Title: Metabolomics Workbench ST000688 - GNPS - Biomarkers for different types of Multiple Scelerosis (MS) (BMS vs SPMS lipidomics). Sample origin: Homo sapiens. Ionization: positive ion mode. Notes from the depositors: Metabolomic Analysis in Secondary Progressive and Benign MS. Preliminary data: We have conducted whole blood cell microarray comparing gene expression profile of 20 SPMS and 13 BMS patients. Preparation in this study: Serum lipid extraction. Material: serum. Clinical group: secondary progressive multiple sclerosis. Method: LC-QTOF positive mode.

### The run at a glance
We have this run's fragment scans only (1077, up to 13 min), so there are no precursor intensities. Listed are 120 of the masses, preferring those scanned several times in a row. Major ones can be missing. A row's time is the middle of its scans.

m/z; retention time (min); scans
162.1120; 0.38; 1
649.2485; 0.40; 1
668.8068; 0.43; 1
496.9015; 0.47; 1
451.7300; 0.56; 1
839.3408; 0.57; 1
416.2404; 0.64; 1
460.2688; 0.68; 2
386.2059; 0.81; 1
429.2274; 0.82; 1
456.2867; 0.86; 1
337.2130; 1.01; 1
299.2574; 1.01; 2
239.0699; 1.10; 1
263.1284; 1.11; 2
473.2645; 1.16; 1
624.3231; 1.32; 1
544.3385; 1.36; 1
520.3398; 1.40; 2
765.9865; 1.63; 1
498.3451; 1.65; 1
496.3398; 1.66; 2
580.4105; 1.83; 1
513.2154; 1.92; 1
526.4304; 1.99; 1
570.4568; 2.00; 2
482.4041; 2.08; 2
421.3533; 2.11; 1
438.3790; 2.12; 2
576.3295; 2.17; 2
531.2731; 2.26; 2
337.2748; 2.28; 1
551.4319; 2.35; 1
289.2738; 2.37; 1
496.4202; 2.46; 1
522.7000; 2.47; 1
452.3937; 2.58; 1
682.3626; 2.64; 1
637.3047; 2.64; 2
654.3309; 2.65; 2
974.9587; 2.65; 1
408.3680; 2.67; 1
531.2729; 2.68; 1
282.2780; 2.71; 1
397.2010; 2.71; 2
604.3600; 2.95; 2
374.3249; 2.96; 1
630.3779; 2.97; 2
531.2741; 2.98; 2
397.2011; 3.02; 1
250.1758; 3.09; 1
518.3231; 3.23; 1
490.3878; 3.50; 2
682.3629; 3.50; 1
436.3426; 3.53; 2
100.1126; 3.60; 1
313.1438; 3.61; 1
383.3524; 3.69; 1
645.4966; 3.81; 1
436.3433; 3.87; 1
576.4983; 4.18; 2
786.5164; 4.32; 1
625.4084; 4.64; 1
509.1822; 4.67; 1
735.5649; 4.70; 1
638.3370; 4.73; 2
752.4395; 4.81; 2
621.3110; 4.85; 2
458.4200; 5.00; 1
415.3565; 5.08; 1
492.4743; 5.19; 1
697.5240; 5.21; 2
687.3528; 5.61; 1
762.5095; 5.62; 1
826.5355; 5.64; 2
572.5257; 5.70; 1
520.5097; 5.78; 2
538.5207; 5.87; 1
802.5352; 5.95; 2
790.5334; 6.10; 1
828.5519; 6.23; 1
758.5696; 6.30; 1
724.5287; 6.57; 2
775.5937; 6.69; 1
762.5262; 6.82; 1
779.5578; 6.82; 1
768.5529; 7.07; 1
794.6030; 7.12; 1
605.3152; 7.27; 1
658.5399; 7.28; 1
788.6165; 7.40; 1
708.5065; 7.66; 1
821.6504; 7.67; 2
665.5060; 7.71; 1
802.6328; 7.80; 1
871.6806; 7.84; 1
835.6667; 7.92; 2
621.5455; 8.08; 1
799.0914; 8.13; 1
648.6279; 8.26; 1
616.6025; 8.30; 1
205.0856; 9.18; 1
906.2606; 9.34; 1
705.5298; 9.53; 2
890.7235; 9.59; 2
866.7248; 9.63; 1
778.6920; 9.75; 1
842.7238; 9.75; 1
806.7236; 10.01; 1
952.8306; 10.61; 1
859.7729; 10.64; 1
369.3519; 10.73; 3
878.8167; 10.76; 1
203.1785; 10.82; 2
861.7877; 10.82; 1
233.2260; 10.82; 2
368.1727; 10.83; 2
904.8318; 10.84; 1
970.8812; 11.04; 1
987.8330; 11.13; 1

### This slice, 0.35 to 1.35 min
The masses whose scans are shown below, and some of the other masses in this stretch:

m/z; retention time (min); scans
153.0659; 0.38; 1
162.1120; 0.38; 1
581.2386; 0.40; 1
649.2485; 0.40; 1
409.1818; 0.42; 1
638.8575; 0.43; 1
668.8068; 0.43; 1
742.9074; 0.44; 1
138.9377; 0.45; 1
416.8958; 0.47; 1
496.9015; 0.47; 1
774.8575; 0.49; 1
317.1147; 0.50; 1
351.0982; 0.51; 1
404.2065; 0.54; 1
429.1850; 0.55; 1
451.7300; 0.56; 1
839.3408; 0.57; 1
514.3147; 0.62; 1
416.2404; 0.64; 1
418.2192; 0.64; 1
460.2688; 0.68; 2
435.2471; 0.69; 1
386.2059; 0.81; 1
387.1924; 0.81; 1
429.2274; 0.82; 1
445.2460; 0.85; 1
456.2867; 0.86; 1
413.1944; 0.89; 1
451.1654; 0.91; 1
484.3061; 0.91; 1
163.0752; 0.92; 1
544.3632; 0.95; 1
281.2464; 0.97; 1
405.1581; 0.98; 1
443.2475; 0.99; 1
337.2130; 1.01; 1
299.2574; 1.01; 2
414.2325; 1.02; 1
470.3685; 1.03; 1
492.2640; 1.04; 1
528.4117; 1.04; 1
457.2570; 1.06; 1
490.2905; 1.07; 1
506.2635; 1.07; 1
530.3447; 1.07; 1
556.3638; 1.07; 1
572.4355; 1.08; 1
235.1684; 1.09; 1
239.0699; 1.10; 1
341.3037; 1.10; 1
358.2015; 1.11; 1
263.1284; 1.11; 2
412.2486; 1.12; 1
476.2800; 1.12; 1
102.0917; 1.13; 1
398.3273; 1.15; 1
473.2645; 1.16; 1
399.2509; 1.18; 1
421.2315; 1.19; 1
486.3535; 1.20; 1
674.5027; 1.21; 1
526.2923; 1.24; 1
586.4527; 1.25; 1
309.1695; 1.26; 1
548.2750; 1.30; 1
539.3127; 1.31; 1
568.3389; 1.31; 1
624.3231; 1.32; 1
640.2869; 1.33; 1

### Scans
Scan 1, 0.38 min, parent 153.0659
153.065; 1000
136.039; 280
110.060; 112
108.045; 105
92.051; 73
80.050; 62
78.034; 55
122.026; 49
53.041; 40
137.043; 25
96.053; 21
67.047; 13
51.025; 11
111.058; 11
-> Ion formula probably C7H9N2O2+. The call may need more than this one scan. Estimated probability 0.84.
Annotated peaks:
- m/z 153.065 C7H9N2O2+ (precursor)
- m/z 136.039 C7H6NO2+ loss of NH3
- m/z 110.060 C6H8NO+ loss of HNCO
- m/z 108.045 C6H6NO+ loss of CH3NO
- m/z 78.034 C5H4N+ loss of C2H5NO2
Ranked candidates for C7H8N2O2 [M+H]+:
- N1-Methyl-2-pyridone-5-carboxamide, Cn1cc(C(N)=O)ccc1=O 48%
- N1-Methyl-4-pyridone-3-carboxamide, Cn1ccc(=O)c(C(N)=O)c1 4%
- other 48%

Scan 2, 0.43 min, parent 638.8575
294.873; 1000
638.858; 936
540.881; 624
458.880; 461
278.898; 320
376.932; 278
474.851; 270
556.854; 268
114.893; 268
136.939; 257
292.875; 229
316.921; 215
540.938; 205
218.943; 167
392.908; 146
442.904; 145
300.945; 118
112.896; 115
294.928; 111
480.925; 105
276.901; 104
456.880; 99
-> Likely inorganic or metal-containing ion. Estimated probability 0.80.

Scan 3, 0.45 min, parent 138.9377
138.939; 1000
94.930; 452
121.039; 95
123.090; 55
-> The ion is C4HClNaS+.

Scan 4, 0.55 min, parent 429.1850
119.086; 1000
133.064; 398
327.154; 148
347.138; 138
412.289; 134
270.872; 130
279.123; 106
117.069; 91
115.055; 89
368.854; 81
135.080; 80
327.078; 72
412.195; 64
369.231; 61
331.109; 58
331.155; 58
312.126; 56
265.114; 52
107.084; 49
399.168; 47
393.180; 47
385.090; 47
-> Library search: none. Formula: undetermined. Low-mass fragments fit 119.086 C9H11+, 115.055 C9H7+.

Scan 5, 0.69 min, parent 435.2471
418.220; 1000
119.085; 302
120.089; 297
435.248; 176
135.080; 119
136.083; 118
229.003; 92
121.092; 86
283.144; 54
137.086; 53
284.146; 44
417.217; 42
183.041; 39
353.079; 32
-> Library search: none. Formula: undetermined. Precursor loses NH3 to 418.220. Low-mass fragments fit 119.085 C9H11+.

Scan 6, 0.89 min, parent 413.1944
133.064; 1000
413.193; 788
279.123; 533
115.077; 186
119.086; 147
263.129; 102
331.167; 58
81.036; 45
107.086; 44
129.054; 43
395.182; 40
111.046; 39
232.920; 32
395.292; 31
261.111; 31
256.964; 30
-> Ion C24H29O6+, likely [M+H]+ of C24H28O6; structure open. Estimated probability 0.87.
Annotated peaks:
- m/z 413.193 C24H29O6+ (precursor)
- m/z 331.167 C23H23O2+
- m/z 279.123 C15H19O5+
- m/z 263.129 C15H19O4+
- m/z 133.064 C9H9O+
- m/z 129.054 C6H9O3+
- m/z 119.086 C9H11+
- m/z 107.086 C8H11+

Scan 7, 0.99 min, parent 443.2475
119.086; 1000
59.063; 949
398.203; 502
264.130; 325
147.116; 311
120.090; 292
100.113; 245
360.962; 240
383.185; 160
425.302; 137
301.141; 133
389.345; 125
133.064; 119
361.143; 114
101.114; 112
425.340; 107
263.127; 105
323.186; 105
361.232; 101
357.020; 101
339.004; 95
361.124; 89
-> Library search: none. Formula: undetermined. Low-mass fragments fit 147.116 C11H15+, 119.086 C9H11+, 100.113 C6H14N+.

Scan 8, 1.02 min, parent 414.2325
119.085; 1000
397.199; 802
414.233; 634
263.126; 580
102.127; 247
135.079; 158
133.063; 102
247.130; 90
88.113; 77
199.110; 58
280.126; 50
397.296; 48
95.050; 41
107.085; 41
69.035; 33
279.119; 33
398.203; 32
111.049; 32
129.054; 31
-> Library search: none. Formula: undetermined. Low-mass fragments fit 119.085 C9H11+, 102.127 C6H16N+, 88.113 C5H14N+.

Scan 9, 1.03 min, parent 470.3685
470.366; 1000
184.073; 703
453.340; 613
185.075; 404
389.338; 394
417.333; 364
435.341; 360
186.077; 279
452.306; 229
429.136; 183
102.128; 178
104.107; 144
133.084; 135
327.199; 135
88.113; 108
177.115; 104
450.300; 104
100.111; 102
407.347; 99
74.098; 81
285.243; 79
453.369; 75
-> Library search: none. Formula: undetermined. Precursor loses NH3 to 453.340. Low-mass fragments fit 104.107 C5H14NO+, 102.128 C6H16N+, 100.111 C6H14N+, 88.113 C5H14N+. Commonly read as 104.107 (choline), though other structures fit.

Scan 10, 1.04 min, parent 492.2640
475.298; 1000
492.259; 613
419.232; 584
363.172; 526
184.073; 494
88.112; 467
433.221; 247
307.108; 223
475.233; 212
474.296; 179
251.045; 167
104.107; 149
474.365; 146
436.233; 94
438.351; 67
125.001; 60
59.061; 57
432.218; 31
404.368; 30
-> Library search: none. Formula: undetermined. Low-mass fragments fit 104.107 C5H14NO+, 88.112 C5H14N+, 59.061 C2H7N2+.

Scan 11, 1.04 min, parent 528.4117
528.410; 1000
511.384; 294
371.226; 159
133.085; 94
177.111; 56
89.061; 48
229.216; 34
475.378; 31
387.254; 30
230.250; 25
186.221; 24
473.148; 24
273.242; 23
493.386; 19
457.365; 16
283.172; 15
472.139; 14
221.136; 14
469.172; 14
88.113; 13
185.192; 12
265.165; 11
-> Tentatively CCCCCCCCCCOCCOCCOCCOCCOCCOCCOCCOCCO or a related isomer (C26H54O9, [M+NH4]+). Estimated probability 0.53.
Annotated peaks:
- m/z 528.410 C26H58NO9+ (precursor)
- m/z 511.384 C26H55O9+ loss of NH3
- m/z 371.226 C16H35O9+
- m/z 273.242 C16H33O3+
- m/z 229.216 C14H29O2+
- m/z 186.221 C12H28N+
- m/z 177.111 C8H17O4+
- m/z 133.085 C6H13O3+

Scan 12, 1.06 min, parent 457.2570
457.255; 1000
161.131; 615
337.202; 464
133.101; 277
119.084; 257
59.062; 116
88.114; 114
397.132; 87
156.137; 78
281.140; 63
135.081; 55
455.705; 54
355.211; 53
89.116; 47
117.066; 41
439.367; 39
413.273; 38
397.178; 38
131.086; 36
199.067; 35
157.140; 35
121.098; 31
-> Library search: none. Formula: undetermined. Low-mass fragments fit 135.081 C9H11O+, 133.101 C10H13+, 131.086 C10H11+.

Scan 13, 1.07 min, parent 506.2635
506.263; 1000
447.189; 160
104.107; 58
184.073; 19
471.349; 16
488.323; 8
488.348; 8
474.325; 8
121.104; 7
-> Probably LPC 14:0, C22H46NO7P, as [M+K]+. Estimated probability 0.89.
Annotated peaks:
- m/z 506.263 C22H46KNO7P+ (precursor)
- m/z 447.189 C19H37KO7P+ loss of C3H9N
- m/z 104.107 C5H14NO+

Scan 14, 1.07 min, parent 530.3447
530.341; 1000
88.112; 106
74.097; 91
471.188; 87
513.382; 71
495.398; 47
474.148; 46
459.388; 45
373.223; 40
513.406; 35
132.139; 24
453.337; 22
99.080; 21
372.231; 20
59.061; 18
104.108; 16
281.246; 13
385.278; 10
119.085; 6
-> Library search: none. Formula: undetermined. Low-mass fragments fit 88.112 C5H14N+, 59.061 C2H7N2+.

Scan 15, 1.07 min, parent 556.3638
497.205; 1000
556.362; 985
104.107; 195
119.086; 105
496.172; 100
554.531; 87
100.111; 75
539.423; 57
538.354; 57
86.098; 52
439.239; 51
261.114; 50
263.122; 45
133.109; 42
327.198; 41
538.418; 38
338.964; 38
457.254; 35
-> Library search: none. Formula: undetermined. Low-mass fragments fit 119.086 C9H11+, 104.107 C5H14NO+, 100.111 C6H14N+. Commonly read as 104.107 (choline), though other structures fit.

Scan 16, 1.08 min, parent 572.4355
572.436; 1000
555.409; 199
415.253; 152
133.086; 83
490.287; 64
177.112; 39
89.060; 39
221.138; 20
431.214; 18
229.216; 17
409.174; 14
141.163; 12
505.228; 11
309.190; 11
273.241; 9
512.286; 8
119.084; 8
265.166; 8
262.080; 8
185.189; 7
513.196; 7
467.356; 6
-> Tentatively CCCCCCCCCCOCCOCCOCCOCCOCCOCCOCCOCCOCCO or a related isomer (C28H58O10, [M+NH4]+). Estimated probability 0.51.
Annotated peaks:
- m/z 572.436 C28H62NO10+ (precursor)
- m/z 555.409 C28H59O10+ loss of NH3
- m/z 415.253 C18H39O10+
- m/z 309.190 C14H29O7+
- m/z 273.241 C16H33O3+
- m/z 229.216 C14H29O2+
- m/z 221.138 C10H21O5+
- m/z 177.112 C8H17O4+
- m/z 141.163 C10H21+
- m/z 133.086 C6H13O3+
- m/z 89.060 C4H9O2+

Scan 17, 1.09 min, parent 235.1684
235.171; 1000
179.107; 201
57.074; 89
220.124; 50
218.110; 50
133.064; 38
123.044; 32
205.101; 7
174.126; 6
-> Tentatively 3,5-Ditert-butyl-4-hydroxybenzaldehyde, CC(C)(C)c1cc(C=O)cc(C(C)(C)C)c1O or a related isomer (C15H22O2, [M+H]+). Estimated probability 0.62.
Annotated peaks:
- m/z 235.171 C15H23O2+ (precursor)
- m/z 179.107 C11H15O2+ loss of C4H8
- m/z 133.064 C9H9O+
- m/z 123.044 C7H7O2+
Ranked candidates for C15H22O2 [M+H]+:
- 3,5-Ditert-butyl-4-hydroxybenzaldehyde, CC(C)(C)c1cc(C=O)cc(C(C)(C)C)c1O 37%
- 3,5-Di-tert-butylsalicylaldehyde, CC(C)(C)c1cc(C=O)c(O)c(C(C)(C)C)c1 11%
- other 52%

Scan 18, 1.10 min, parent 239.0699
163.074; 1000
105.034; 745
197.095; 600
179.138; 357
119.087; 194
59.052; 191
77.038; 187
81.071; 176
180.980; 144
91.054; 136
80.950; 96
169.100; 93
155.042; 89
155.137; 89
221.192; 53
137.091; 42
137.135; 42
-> Ion formula probably C15H11O3+. The call may need more than this one scan.

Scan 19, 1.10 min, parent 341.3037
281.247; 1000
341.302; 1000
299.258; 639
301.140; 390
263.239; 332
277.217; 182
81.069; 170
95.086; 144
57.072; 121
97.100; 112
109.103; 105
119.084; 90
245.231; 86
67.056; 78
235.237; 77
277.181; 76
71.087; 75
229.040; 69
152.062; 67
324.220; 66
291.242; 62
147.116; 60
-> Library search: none. Formula: undetermined. Precursor loses C3H6 to 299.258. Low-mass fragments fit 97.100 C7H13+, 95.086 C7H11+, 81.069 C6H9+.

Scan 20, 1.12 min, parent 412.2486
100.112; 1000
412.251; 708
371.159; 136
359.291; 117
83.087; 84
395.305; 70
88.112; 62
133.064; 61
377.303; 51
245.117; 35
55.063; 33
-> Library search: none. Ranked ion formulas (unconfirmed): C25H34NO4+ 0.46. Low-mass fragments fit 100.112 C6H14N+, 88.112 C5H14N+.

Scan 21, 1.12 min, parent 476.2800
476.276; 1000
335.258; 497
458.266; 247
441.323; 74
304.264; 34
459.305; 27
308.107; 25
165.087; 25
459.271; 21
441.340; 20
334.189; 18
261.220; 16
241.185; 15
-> Probably LPE 18:3, C23H42NO7P, as [M+H]+. Estimated probability 0.83.
Annotated peaks:
- m/z 476.276 C23H43NO7P+ (precursor)
- m/z 458.266 C23H41NO6P+ loss of H2O
- m/z 335.258 C21H35O3+
- m/z 304.264 C20H34NO+

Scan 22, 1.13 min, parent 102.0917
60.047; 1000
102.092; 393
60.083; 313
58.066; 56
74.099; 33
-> Ion formula probably C5H12NO+.

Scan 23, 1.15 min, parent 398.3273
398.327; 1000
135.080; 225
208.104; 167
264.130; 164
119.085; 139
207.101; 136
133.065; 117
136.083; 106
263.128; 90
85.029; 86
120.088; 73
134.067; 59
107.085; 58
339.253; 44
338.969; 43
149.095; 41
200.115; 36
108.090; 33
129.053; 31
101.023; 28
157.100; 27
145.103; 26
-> Ion formula probably C23H44NO4+. Estimated probability 0.57.
Annotated peaks:
- m/z 398.327 C23H44NO4+ (precursor)
- m/z 339.253 C20H35O4+ loss of C3H9N
- m/z 207.101 C12H15O3+
- m/z 157.100 C12H13+
- m/z 149.095 C10H13O+
- m/z 135.080 C9H11O+
- m/z 133.065 C9H9O+
- m/z 119.085 C9H11+
- m/z 107.085 C8H11+
- m/z 101.023 C4H5O3+
- m/z 85.029 C4H5O2+

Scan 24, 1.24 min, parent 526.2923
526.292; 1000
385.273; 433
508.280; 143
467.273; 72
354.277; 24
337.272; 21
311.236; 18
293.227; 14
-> Level 3: LPE 22:6 | C27H44NO7P | [M+H]+.
Annotated peaks:
- m/z 526.292 C27H45NO7P+ (precursor)
- m/z 508.280 C27H43NO6P+ loss of H2O
- m/z 385.273 C25H37O3+
- m/z 337.272 C21H37O3+

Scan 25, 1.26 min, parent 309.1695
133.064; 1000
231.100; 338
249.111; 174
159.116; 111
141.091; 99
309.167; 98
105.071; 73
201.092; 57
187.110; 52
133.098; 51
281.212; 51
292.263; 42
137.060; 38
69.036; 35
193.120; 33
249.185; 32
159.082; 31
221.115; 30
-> Ion C17H25O5+, likely [M+H]+ of C17H24O5; structure open. Estimated probability 0.83.
Annotated peaks:
- m/z 309.167 C17H25O5+ (precursor)
- m/z 249.111 C14H17O4+ loss of C3H8O
- m/z 231.100 C14H15O3+
- m/z 159.116 C12H15+
- m/z 141.091 C8H13O2+
- m/z 133.064 C9H9O+
- m/z 105.071 C8H9+

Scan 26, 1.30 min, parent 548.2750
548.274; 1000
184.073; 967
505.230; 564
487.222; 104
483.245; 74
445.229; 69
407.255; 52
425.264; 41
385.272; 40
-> Appears at about the same time as scan 24, and the two masses fit one molecule, C27H44NO7P, as [M+H]+ there and [M+Na]+ here. That would make the ion C27H44NNaO7P+.
Annotated peaks:
- m/z 548.274 C27H44NNaO7P+ (precursor)
- m/z 505.230 C25H39NaO7P+ loss of C2H5N
- m/z 487.222 C25H37NaO6P+ loss of C2H7NO
- m/z 483.245 C23H41NaO7P+ loss of C4H3N
- m/z 445.229 C20H39NaO7P+
- m/z 407.255 C25H36NaO3+

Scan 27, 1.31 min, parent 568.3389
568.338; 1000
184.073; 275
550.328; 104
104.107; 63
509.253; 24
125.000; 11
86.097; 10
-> [M+H]+ of LPC 22:6, C30H50NO7P (rule-based lipid annotation).
Annotated peaks:
- m/z 568.338 C30H51NO7P+ (precursor)
- m/z 550.328 C30H49NO6P+ loss of H2O
- m/z 184.073 C5H15NO4P+
- m/z 104.107 C5H14NO+

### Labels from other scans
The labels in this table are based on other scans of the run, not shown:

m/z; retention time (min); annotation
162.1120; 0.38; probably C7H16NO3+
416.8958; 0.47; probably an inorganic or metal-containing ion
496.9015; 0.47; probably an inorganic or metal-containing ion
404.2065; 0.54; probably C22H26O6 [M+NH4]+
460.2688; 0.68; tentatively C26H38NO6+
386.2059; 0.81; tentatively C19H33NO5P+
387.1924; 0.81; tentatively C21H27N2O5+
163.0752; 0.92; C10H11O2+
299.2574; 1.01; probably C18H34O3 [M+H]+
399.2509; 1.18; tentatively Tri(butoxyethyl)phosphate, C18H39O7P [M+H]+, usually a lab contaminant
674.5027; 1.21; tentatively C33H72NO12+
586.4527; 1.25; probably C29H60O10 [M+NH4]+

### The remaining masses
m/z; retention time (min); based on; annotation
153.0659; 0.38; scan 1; tentatively C7H9N2O2+
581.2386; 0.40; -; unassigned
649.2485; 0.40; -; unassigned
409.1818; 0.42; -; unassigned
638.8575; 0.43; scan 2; probably an inorganic or metal-containing ion
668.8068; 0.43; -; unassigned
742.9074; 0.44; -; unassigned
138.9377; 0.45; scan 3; probably C4HClNaS+
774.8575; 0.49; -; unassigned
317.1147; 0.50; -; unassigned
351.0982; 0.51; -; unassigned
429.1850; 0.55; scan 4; unassigned
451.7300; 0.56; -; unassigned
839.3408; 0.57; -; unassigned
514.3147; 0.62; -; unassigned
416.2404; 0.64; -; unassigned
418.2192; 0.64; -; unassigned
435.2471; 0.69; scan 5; unassigned
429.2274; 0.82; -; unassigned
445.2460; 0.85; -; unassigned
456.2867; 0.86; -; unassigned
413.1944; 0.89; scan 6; probably C24H28O6 [M+H]+
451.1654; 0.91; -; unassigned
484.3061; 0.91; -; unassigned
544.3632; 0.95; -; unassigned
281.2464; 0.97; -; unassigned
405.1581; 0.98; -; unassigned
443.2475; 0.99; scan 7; unassigned
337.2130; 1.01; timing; probably [M+K]+ of the molecule that gives 299.2574 (C18H34O3)
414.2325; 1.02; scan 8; unassigned
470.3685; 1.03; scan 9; unassigned
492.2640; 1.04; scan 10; unassigned
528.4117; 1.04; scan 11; tentatively CCCCCCCCCCOCCOCCOCCOCCOCCOCCOCCOCCO or an isomer, C26H54O9 [M+NH4]+, usually a lab contaminant
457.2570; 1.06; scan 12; unassigned
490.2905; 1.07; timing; probably [M+Na]+ of the molecule that gives 506.2635 (likely LPC 14:0)
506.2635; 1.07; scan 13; likely LPC 14:0, C22H46NO7P [M+K]+
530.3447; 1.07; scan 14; unassigned
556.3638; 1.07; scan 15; unassigned
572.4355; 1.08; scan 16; tentatively CCCCCCCCCCOCCOCCOCCOCCOCCOCCOCCOCCOCCO or an isomer, C28H58O10 [M+NH4]+, usually a lab contaminant
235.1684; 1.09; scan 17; tentatively 3,5-Ditert-butyl-4-hydroxybenzaldehyde or an isomer, C15H22O2 [M+H]+, usually a lab contaminant
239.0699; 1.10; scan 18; tentatively C15H11O3+
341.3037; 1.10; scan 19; unassigned
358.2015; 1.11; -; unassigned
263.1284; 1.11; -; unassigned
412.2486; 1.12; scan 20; unassigned
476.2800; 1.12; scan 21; likely LPE 18:3, C23H42NO7P [M+H]+
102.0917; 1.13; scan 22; tentatively C5H12NO+
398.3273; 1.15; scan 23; tentatively C23H44NO4+
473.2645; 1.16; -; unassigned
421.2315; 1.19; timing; probably [M+Na]+ of the molecule that gives 399.2509 (tentatively Tri(butoxyethyl)phosphate), usually a lab contaminant
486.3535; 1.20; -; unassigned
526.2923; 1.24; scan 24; LPE 22:6, C27H44NO7P [M+H]+
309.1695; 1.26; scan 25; probably C17H24O5 [M+H]+
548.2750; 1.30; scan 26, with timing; probably [M+Na]+ of the molecule that gives 526.2923 (LPE 22:6)
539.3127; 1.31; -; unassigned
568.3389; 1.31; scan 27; LPC 22:6, C30H50NO7P [M+H]+
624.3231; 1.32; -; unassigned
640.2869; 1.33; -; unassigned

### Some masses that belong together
- At 1.01 min, 2 masses probably come from one molecule, C18H34O3: 299.2574 [M+H]+ and 337.2130 [M+K]+.
- At 1.07 min, 2 masses probably come from one molecule, likely LPC 14:0 (C22H46NO7P): 506.2635 [M+K]+ and 490.2905 [M+Na]+.
- At 1.18 min, 2 masses probably come from one molecule, tentatively Tri(butoxyethyl)phosphate (C18H39O7P), usually a lab contaminant: 399.2509 [M+H]+ and 421.2315 [M+Na]+.
- At 1.24 min, 2 masses probably come from one molecule, LPE 22:6 (C27H44NO7P): 526.2923 [M+H]+ and 548.2750 [M+Na]+.